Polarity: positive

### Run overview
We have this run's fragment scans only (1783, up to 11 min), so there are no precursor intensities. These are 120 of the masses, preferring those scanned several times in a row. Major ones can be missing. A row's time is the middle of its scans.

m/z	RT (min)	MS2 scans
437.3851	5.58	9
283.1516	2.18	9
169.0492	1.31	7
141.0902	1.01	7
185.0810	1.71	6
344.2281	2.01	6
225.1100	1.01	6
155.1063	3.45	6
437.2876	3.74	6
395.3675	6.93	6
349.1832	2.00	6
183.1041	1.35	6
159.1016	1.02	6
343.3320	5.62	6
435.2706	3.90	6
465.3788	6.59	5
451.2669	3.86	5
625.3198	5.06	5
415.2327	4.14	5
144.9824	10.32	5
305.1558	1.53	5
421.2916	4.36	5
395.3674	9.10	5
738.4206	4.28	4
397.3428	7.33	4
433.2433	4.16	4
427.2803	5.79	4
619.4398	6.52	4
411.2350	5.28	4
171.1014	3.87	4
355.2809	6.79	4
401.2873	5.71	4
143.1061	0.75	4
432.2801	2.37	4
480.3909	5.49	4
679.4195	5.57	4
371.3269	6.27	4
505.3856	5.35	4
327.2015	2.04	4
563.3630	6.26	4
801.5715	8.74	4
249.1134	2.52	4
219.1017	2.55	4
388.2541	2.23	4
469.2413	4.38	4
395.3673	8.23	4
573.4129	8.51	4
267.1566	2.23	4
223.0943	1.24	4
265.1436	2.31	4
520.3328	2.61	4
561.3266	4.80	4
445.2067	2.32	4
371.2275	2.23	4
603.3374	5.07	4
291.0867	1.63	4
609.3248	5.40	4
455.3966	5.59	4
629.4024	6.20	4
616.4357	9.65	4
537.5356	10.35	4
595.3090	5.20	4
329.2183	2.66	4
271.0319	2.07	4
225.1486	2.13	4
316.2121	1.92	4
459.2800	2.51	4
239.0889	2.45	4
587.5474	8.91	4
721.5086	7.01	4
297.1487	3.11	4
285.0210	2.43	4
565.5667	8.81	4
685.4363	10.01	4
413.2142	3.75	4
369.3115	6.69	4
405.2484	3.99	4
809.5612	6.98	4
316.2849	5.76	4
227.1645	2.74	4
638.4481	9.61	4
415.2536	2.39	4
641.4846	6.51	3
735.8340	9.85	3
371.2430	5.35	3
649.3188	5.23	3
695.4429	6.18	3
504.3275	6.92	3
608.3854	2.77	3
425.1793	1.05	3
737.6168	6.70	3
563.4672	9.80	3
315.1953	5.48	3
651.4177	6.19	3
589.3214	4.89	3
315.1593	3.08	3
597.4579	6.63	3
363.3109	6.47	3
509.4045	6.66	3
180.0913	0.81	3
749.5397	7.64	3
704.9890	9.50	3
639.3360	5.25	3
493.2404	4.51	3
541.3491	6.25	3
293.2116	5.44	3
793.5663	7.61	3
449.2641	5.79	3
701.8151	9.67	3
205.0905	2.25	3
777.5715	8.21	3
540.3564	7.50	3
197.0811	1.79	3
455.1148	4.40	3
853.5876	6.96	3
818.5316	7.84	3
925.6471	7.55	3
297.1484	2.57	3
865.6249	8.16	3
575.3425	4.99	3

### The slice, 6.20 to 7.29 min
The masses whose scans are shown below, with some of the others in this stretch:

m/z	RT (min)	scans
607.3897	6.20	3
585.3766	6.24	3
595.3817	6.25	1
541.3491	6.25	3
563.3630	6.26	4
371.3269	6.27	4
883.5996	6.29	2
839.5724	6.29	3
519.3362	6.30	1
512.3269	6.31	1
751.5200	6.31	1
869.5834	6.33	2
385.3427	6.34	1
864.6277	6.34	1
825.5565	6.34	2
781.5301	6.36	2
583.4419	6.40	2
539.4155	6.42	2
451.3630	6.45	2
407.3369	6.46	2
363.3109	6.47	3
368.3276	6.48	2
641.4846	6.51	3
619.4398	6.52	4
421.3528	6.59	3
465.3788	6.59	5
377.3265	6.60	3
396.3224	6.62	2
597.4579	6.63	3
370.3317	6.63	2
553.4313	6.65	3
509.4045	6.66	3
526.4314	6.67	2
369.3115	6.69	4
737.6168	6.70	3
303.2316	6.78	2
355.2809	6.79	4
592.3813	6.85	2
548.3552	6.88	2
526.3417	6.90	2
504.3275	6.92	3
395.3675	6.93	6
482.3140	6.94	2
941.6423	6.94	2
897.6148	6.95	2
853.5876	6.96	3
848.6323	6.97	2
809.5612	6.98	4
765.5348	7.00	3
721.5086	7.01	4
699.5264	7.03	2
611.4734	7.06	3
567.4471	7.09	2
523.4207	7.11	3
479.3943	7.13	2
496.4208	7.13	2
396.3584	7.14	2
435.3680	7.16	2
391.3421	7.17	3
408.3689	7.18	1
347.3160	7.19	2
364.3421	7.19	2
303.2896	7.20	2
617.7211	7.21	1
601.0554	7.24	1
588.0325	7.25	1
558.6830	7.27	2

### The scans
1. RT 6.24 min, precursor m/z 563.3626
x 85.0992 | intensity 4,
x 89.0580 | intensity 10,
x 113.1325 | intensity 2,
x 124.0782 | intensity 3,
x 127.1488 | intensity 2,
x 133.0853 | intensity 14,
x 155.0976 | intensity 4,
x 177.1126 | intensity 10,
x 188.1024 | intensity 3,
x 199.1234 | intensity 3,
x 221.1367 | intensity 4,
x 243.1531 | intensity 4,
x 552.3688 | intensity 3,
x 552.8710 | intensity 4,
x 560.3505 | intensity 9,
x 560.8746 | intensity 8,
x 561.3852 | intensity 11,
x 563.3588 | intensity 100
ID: Low-mass fragments fit 127.1488 C9H19+, 113.1325 C8H17+.

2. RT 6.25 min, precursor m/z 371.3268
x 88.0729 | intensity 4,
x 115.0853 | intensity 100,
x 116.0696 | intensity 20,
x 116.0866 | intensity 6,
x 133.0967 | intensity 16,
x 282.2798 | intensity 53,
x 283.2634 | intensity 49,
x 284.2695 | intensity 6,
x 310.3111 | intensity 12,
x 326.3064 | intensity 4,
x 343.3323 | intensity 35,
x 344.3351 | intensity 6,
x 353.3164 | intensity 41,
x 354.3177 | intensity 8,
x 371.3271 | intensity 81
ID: The ion is C21H43N2O3+. (p = 1.00).
Annotated peaks:
m/z 116.0696 C5H10NO2+
m/z 133.0967 C5H13N2O2+
m/z 282.2798 C18H36NO+ loss of C3H7NO2
m/z 283.2634 C18H35O2+ loss of C3H8N2O
m/z 310.3111 C20H40NO+ loss of CH3NO2
m/z 326.3064 C20H40NO2+ loss of CH3NO
m/z 343.3323 C20H43N2O2+ loss of CO
m/z 353.3164 C21H41N2O2+ loss of H2O
m/z 371.3271 C21H43N2O3+ (precursor)

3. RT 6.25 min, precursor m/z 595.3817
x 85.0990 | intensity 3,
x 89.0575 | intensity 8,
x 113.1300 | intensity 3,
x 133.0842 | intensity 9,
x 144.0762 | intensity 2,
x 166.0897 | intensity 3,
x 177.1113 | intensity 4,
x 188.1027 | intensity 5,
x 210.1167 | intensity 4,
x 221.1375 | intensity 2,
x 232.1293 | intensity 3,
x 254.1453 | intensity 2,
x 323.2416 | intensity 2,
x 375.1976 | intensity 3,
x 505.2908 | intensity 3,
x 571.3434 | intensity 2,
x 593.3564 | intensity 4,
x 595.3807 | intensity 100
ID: Ion formula probably C33H55O9+. This scan alone may not settle the call.

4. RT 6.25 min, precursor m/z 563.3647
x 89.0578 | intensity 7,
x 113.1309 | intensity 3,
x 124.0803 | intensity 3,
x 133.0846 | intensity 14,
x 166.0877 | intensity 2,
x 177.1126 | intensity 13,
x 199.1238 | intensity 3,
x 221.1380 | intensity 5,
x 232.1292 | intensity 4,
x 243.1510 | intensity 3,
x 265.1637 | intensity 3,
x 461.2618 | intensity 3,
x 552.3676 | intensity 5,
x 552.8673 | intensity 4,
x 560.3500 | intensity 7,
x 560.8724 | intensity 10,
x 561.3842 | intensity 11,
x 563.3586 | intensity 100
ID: Unassigned.

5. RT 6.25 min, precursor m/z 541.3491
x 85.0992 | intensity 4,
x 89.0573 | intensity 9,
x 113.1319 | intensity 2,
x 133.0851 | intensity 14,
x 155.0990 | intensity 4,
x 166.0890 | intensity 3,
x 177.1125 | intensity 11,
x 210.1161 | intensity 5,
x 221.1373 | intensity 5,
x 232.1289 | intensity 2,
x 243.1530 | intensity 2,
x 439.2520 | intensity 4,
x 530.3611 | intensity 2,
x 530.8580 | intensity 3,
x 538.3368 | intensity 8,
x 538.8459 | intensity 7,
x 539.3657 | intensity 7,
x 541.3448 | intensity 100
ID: Low-mass fragments fit 113.1319 C8H17+.

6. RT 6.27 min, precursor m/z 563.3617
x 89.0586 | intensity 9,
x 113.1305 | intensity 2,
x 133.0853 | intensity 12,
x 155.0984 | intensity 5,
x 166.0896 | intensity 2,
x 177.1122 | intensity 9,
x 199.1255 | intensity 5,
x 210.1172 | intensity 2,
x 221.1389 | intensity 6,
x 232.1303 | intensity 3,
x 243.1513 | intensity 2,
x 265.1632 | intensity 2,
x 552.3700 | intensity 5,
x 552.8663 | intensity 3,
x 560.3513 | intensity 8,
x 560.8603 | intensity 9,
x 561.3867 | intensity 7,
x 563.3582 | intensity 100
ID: Unknown.

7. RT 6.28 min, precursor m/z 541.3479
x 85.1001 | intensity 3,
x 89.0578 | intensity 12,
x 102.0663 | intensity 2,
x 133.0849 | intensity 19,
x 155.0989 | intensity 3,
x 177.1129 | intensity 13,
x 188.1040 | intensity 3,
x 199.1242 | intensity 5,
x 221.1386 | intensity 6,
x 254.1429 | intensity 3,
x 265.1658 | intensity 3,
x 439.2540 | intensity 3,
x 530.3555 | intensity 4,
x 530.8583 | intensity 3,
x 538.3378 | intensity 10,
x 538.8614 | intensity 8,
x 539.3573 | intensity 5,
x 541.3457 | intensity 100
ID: Low-mass fragments fit 102.0663 C3H8N3O+.

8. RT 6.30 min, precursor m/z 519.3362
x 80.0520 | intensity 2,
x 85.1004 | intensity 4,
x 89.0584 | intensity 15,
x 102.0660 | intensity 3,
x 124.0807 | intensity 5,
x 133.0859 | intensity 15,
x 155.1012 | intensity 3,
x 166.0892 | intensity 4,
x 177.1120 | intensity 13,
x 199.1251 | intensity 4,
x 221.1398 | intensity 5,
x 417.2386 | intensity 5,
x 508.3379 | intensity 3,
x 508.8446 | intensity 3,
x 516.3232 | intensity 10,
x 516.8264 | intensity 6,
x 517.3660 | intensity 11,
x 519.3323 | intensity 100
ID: Low-mass fragments fit 133.0859 C6H13O3+, 102.0660 C3H8N3O+, 85.1004 C6H13+. Possible markers: 133.0859 (polyethylene glycol unit).

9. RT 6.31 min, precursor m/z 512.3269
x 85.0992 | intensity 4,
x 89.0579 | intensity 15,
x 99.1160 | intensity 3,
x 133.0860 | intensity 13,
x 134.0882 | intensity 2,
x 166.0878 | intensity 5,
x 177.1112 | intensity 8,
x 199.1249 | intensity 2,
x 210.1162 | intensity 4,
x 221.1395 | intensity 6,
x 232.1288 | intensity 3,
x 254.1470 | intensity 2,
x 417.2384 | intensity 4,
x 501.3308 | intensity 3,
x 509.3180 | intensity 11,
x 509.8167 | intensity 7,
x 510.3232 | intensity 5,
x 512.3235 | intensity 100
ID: Low-mass fragments fit 133.0860 C6H13O3+. Possible markers: 133.0860 (polyethylene glycol unit).

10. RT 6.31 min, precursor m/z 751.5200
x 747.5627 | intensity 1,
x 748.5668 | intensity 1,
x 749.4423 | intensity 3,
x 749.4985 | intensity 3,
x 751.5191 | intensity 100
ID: Ion formula probably C43H77O6P2+. This scan alone may not settle the call.

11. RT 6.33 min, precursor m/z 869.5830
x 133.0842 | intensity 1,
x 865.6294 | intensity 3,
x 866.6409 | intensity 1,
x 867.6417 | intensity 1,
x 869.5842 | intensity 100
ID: Ion formula probably C42H86NaO16+. Another ion of the same compound would help confirm this.

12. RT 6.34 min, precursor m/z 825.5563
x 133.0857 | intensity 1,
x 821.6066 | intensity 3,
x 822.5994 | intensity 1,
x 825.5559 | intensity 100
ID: Ion formula probably C40H82NaO15+. Another ion of the same compound would help confirm this.

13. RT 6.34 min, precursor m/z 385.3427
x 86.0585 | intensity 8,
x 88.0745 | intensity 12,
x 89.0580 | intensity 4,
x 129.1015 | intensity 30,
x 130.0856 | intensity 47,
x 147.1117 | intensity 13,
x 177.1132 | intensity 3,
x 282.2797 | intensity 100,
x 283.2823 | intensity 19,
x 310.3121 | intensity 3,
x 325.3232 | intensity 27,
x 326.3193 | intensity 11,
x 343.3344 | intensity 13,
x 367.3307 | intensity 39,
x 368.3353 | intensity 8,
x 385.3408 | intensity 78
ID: Losses from the precursor: H2O to 367.3307. Formula candidates: C22H45N2O3+ 0.88. The first would be C22H44N2O3 as [M+H]+. If C22H45N2O3+: assigned ions: 367.3307 C22H43N2O2+, 282.2797 C18H36NO+, 147.1117 C6H15N2O2+, 130.0856 C6H12NO2+, 129.1015 C6H13N2O+.

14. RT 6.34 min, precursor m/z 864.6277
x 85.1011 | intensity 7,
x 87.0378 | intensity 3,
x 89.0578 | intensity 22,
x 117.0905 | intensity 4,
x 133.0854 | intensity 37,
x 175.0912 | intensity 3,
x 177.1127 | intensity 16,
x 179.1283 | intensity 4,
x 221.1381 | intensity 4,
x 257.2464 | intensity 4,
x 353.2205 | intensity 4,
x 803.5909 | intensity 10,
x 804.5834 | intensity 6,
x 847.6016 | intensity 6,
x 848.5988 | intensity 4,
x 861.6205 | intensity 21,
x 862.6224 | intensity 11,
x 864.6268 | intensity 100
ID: Likely formula C42H86O16 ([M+NH4]+, ion C42H90NO16+). This scan alone may not settle the call. (p = 0.70).
Annotated peaks:
m/z 85.1011 C6H13+
m/z 117.0905 C6H13O2+
m/z 133.0854 C6H13O3+
m/z 177.1127 C8H17O4+
m/z 179.1283 C8H19O4+
m/z 221.1381 C10H21O5+
m/z 257.2464 C16H33O2+
m/z 353.2205 C19H31NO5+•
m/z 847.6016 C42H87O16+ loss of NH3
Structure candidates for C42H86O16 [M+NH4]+, most likely first:
CCCCCCCCCCCCOCCOCCOCCOCCOCCOCCOCCOCCOCCOCCOCCOCCOCCOCCOCCO: 0.19
not listed: 0.81

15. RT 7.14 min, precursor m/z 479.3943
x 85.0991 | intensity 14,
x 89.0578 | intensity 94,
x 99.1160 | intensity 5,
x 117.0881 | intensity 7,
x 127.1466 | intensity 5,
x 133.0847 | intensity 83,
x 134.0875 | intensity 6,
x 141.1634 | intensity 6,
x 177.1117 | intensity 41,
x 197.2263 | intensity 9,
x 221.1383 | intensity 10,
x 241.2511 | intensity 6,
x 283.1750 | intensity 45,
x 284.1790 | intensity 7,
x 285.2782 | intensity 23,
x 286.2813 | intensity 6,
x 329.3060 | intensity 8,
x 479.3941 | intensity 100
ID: Ion formula probably C26H55O7+. This scan alone may not settle the call.

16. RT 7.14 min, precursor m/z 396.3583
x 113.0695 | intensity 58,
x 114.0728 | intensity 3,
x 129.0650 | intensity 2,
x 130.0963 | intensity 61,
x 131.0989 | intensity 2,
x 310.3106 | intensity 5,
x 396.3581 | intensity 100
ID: Ion formula probably C23H46N3O2+. This scan alone may not settle the call.

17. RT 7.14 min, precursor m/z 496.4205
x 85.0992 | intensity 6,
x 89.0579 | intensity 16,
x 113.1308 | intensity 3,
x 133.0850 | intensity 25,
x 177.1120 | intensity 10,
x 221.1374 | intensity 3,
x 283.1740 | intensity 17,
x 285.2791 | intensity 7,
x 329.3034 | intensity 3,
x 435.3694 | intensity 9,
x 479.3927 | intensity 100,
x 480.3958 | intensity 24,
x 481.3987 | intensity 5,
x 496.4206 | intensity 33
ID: Ion formula probably C26H58NO7+. This scan alone may not settle the call. (p = 0.73).
Annotated peaks:
m/z 283.1740 C12H27O7+
m/z 435.3694 C24H51O6+ loss of C2H7NO
m/z 479.3927 C26H55O7+ loss of NH3
m/z 496.4206 C26H58NO7+ (precursor)
Structure candidates for C26H54O7 [M+NH4]+, most likely first:
3,6,9,12,15,18-Hexaoxadotriacontan-1-ol, CCCCCCCCCCCCCCOCCOCCOCCOCCOCCOCCO: 0.24
not listed: 0.76

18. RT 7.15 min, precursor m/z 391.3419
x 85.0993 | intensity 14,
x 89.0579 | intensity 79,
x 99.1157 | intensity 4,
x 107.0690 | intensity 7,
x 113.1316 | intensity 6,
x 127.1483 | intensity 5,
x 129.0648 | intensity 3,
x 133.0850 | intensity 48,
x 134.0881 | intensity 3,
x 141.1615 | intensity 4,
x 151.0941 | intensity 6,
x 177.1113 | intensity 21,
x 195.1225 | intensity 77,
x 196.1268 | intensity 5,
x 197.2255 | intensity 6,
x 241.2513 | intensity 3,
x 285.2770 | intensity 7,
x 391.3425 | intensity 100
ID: Likely formula C22H46O5 ([M+H]+, ion C22H47O5+). This scan alone may not settle the call. (p = 0.77).
Annotated peaks:
m/z 113.1316 C8H17+
m/z 127.1483 C9H19+
m/z 195.1225 C8H19O5+ loss of C14H28
m/z 197.2255 C14H29+ loss of C8H18O5
m/z 391.3425 C22H47O5+ (precursor)
Structure candidates for C22H46O5 [M+H]+, most likely first:
2-[2-[2-(2-tetradecoxyethoxy)ethoxy]ethoxy]ethanol, CCCCCCCCCCCCCCOCCOCCOCCOCCO: 0.27
2-[2-[2-(2-tetradecan-6-yloxyethoxy)ethoxy]ethoxy]ethanol, CCCCCCCCC(CCCCC)OCCOCCOCCOCCO: 0.05
1-[2-[2-[2-(2-hexoxyethoxy)ethoxy]ethoxy]ethoxy]octane, CCCCCCCCOCCOCCOCCOCCOCCCCCC: 0.05
1-[2-[2-[2-(2-heptoxyethoxy)ethoxy]ethoxy]ethoxy]heptane, CCCCCCCOCCOCCOCCOCCOCCCCCCC: 0.04
2-[2-[2-(2-tetradecan-4-yloxyethoxy)ethoxy]ethoxy]ethanol, CCCCCCCCCCC(CCC)OCCOCCOCCOCCO: 0.03
not listed: 0.56

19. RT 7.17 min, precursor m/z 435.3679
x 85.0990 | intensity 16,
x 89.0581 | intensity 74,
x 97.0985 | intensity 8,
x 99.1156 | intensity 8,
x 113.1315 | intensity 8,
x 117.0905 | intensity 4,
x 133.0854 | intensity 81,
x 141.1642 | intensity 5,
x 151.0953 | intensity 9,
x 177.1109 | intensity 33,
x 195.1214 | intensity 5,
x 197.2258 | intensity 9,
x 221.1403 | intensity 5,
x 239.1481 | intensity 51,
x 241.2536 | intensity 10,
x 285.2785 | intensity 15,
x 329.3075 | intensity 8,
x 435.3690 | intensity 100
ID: Likely formula C24H50O6 ([M+H]+, ion C24H51O6+). This scan alone may not settle the call. (p = 0.81).
Annotated peaks:
m/z 113.1315 C8H17+
m/z 117.0905 C6H13O2+
m/z 141.1642 C10H21+
m/z 197.2258 C14H29+
m/z 239.1481 C10H23O6+ loss of C14H28
m/z 285.2785 C18H37O2+ loss of C6H14O4
m/z 435.3690 C24H51O6+ (precursor)
Structure candidates for C24H50O6 [M+H]+, most likely first:
CCCCCCCCCCCCCCOCCOCCOCCOCCOCCO: 0.31
CCCCCCCCOCCOCCOCCOCCOCCOCCCCCC: 0.14
not listed: 0.55

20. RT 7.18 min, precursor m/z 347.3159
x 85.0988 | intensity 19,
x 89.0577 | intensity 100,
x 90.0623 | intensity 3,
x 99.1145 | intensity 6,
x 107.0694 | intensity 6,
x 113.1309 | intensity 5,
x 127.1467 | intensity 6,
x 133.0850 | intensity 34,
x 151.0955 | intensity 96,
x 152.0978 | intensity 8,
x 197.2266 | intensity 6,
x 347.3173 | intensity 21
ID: Likely formula C20H42O4 ([M+H]+, ion C20H43O4+). This scan alone may not settle the call. (p = 0.88).
Annotated peaks:
m/z 107.0694 C4H11O3+
m/z 151.0955 C6H15O4+ loss of C14H28
m/z 197.2266 C14H29+ loss of C6H14O4
m/z 347.3173 C20H43O4+ (precursor)
Structure candidates for C20H42O4 [M+H]+, most likely first:
2-[2-(2-tetradecoxyethoxy)ethoxy]ethanol, CCCCCCCCCCCCCCOCCOCCOCCO: 0.35
2-[2-(2-tetradecan-5-yloxyethoxy)ethoxy]ethanol, CCCCCCCCCC(CCCC)OCCOCCOCCO: 0.03
not listed: 0.62

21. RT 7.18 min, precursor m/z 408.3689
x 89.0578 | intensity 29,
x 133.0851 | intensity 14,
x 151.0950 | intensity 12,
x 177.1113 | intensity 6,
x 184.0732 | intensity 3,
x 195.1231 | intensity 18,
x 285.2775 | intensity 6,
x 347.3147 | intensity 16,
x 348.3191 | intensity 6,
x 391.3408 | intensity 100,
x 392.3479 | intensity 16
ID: Elutes with scan 18, and together they fit one molecule, C22H46O5, as [M+H]+ there and [M+NH4]+ here. [M+NH4]+ of C22H46O5; a weak lead is 2-[2-[2-(2-tetradecoxyethoxy)ethoxy]ethoxy]ethanol, CCCCCCCCCCCCCCOCCOCCOCCOCCO or something close to it. (p = 0.62). Class: Organooxygen compounds.
Annotated peaks:
m/z 195.1231 C8H19O5+
m/z 347.3147 C20H43O4+ loss of C2H7NO
m/z 391.3408 C22H47O5+ loss of NH3

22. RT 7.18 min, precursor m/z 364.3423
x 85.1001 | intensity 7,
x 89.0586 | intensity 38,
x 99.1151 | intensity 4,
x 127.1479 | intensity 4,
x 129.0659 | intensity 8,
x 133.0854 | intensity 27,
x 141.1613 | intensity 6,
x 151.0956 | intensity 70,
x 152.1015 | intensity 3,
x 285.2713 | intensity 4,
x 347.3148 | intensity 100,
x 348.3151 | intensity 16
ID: Appears at about the same time as scan 20, and the two masses fit one molecule, C20H42O4, as [M+H]+ there and [M+NH4]+ here. So this ion is probably C20H46NO4+.
Annotated peaks:
m/z 127.1479 C9H19+
m/z 151.0956 C6H15O4+
m/z 347.3148 C20H43O4+ loss of NH3

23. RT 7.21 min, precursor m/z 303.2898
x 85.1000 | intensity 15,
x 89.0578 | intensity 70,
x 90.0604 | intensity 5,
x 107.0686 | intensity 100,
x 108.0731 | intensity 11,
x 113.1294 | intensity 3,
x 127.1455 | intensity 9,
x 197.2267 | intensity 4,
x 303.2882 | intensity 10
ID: Ion formula probably C18H39O3+. This scan alone may not settle the call. Much of the strong signal is not assigned to this ion.

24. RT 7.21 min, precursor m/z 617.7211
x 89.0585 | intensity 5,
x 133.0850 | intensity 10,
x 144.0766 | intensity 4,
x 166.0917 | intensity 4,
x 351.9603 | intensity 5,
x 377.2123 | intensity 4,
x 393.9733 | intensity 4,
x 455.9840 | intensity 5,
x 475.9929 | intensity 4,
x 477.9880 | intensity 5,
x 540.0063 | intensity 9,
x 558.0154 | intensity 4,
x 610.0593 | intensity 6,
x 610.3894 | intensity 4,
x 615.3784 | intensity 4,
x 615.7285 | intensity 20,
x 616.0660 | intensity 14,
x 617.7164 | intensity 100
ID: Likely inorganic or metal-containing ion. This scan alone may not settle the call. (p = 0.78)

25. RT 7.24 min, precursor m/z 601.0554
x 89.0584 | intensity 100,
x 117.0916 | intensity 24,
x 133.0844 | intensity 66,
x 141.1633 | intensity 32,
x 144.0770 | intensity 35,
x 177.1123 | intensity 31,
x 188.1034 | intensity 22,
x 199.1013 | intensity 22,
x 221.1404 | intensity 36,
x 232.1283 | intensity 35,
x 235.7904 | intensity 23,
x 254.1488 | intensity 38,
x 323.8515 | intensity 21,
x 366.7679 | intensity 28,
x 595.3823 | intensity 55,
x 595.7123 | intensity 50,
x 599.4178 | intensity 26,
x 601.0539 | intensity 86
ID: Low-mass fragments fit 141.1633 C10H21+, 117.0916 C6H13O2+.

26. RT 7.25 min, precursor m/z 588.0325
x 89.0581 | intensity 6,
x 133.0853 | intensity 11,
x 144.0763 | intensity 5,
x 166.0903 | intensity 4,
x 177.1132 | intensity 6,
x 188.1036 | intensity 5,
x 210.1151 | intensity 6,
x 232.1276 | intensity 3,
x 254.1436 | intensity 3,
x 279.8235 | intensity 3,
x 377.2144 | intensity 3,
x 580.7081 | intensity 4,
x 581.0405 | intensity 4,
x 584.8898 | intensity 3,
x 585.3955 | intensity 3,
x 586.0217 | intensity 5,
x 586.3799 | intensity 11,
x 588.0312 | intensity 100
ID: Low-mass fragments fit 144.0763 C5H10N3O2+.

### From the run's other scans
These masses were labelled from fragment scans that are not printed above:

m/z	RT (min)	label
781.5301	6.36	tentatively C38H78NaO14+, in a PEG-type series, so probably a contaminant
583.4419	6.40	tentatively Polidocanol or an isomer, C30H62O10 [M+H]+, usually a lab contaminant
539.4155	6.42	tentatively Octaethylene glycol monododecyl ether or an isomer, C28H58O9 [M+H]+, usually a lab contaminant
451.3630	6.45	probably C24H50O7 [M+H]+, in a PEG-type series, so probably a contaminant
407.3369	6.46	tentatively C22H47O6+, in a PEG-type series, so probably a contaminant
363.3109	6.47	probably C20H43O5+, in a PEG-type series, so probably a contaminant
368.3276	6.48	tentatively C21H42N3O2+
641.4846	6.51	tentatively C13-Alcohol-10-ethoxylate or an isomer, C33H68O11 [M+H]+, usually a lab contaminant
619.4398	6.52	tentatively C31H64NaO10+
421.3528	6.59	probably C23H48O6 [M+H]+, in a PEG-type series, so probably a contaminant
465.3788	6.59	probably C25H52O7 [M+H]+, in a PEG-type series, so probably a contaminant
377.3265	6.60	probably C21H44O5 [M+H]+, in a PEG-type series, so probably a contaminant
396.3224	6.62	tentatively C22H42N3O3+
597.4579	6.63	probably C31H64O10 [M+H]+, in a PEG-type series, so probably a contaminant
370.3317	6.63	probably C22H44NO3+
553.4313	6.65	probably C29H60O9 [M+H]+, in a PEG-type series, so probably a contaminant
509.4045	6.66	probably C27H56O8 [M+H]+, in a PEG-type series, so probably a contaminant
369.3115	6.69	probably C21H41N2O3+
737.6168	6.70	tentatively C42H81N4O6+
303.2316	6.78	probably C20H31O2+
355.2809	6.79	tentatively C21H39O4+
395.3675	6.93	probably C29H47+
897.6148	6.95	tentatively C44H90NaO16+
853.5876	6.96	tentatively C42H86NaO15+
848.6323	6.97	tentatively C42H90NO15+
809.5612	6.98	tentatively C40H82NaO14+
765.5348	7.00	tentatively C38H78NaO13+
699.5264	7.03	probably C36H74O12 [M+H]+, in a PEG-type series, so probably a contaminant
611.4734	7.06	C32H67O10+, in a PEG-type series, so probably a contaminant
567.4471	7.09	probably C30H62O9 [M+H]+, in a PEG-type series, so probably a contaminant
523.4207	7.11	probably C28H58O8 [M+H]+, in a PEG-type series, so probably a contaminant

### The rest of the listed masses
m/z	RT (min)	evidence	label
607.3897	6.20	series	probably an ethoxylated polymer, in a series with steps of C2H4O
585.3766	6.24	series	probably an ethoxylated polymer, in a series with steps of C2H4O
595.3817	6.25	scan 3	tentatively C33H55O9+
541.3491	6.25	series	probably an ethoxylated polymer, in a series with steps of C2H4O
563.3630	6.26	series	probably an ethoxylated polymer, in a series with steps of C2H4O
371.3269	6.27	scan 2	C21H43N2O3+
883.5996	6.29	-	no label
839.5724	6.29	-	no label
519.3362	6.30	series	probably an ethoxylated polymer, in a series with steps of C2H4O
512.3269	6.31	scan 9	no label
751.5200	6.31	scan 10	tentatively C43H77O6P2+
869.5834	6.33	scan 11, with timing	probably [M+Na]+ of the molecule that gives 864.6277 (C42H86O16)
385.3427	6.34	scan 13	no label
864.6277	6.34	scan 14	probably C42H86O16 [M+NH4]+
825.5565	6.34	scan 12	tentatively C40H82NaO15+, in a PEG-type series, so probably a contaminant
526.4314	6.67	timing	probably [M+NH4]+ of the molecule that gives 509.4045 (C27H56O8), in a PEG-type series, so probably a contaminant
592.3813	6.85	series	probably an ethoxylated polymer, in a series with steps of C2H4O
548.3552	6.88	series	probably an ethoxylated polymer, in a series with steps of C2H4O
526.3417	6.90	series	probably an ethoxylated polymer, in a series with steps of C2H4O
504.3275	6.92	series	probably an ethoxylated polymer, in a series with steps of C2H4O
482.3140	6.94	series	probably an ethoxylated polymer, in a series with steps of C2H4O
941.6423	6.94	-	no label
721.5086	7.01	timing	probably [M+Na]+ of the molecule that gives 699.5264 (C36H74O12), in a PEG-type series, so probably a contaminant
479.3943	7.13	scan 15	tentatively C26H55O7+, in a PEG-type series, so probably a contaminant
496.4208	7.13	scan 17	tentatively C26H58NO7+
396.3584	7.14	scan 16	tentatively C23H46N3O2+
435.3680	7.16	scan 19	probably C24H50O6 [M+H]+, in a PEG-type series, so probably a contaminant
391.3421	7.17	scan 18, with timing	probably [M+H]+ of the molecule that gives 408.3689 (C22H46O5), usually a lab contaminant
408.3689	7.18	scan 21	tentatively 2-[2-[2-(2-tetradecoxyethoxy)ethoxy]ethoxy]ethanol or an isomer, C22H46O5 [M+NH4]+, usually a lab contaminant
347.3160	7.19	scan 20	probably C20H42O4 [M+H]+, in a PEG-type series, so probably a contaminant
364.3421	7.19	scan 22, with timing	probably [M+NH4]+ of the molecule that gives 347.3160 (C20H42O4), in a PEG-type series, so probably a contaminant
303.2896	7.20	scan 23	tentatively C18H39O3+ (the spectrum may be mixed), in a PEG-type series, so probably a contaminant
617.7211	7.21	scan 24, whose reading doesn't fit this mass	no label
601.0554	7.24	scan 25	no label
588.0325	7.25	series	probably an ethoxylated polymer, in a series with steps of C2H4O
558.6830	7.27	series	probably an ethoxylated polymer, in a series with steps of C2H4O

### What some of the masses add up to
- At 6.34 min, 2 masses probably come from one molecule, C42H86O16: 864.6277 [M+NH4]+ and 869.5834 [M+Na]+.
- At 6.66 min, 2 masses probably come from one molecule, C27H56O8, in a PEG-type series, so probably a contaminant: 509.4045 [M+H]+ and 526.4314 [M+NH4]+.
- At 7.03 min, 2 masses probably come from one molecule, C36H74O12, in a PEG-type series, so probably a contaminant: 699.5264 [M+H]+ and 721.5086 [M+Na]+.
- At 7.18 min, 2 masses probably come from one molecule, tentatively 2-[2-[2-(2-tetradecoxyethoxy)ethoxy]ethoxy]ethanol or an isomer (C22H46O5), usually a lab contaminant: 408.3689 [M+NH4]+ and 391.3421 [M+H]+.
- At 7.19 min, 2 masses probably come from one molecule, C20H42O4, in a PEG-type series, so probably a contaminant: 347.3160 [M+H]+ and 364.3421 [M+NH4]+.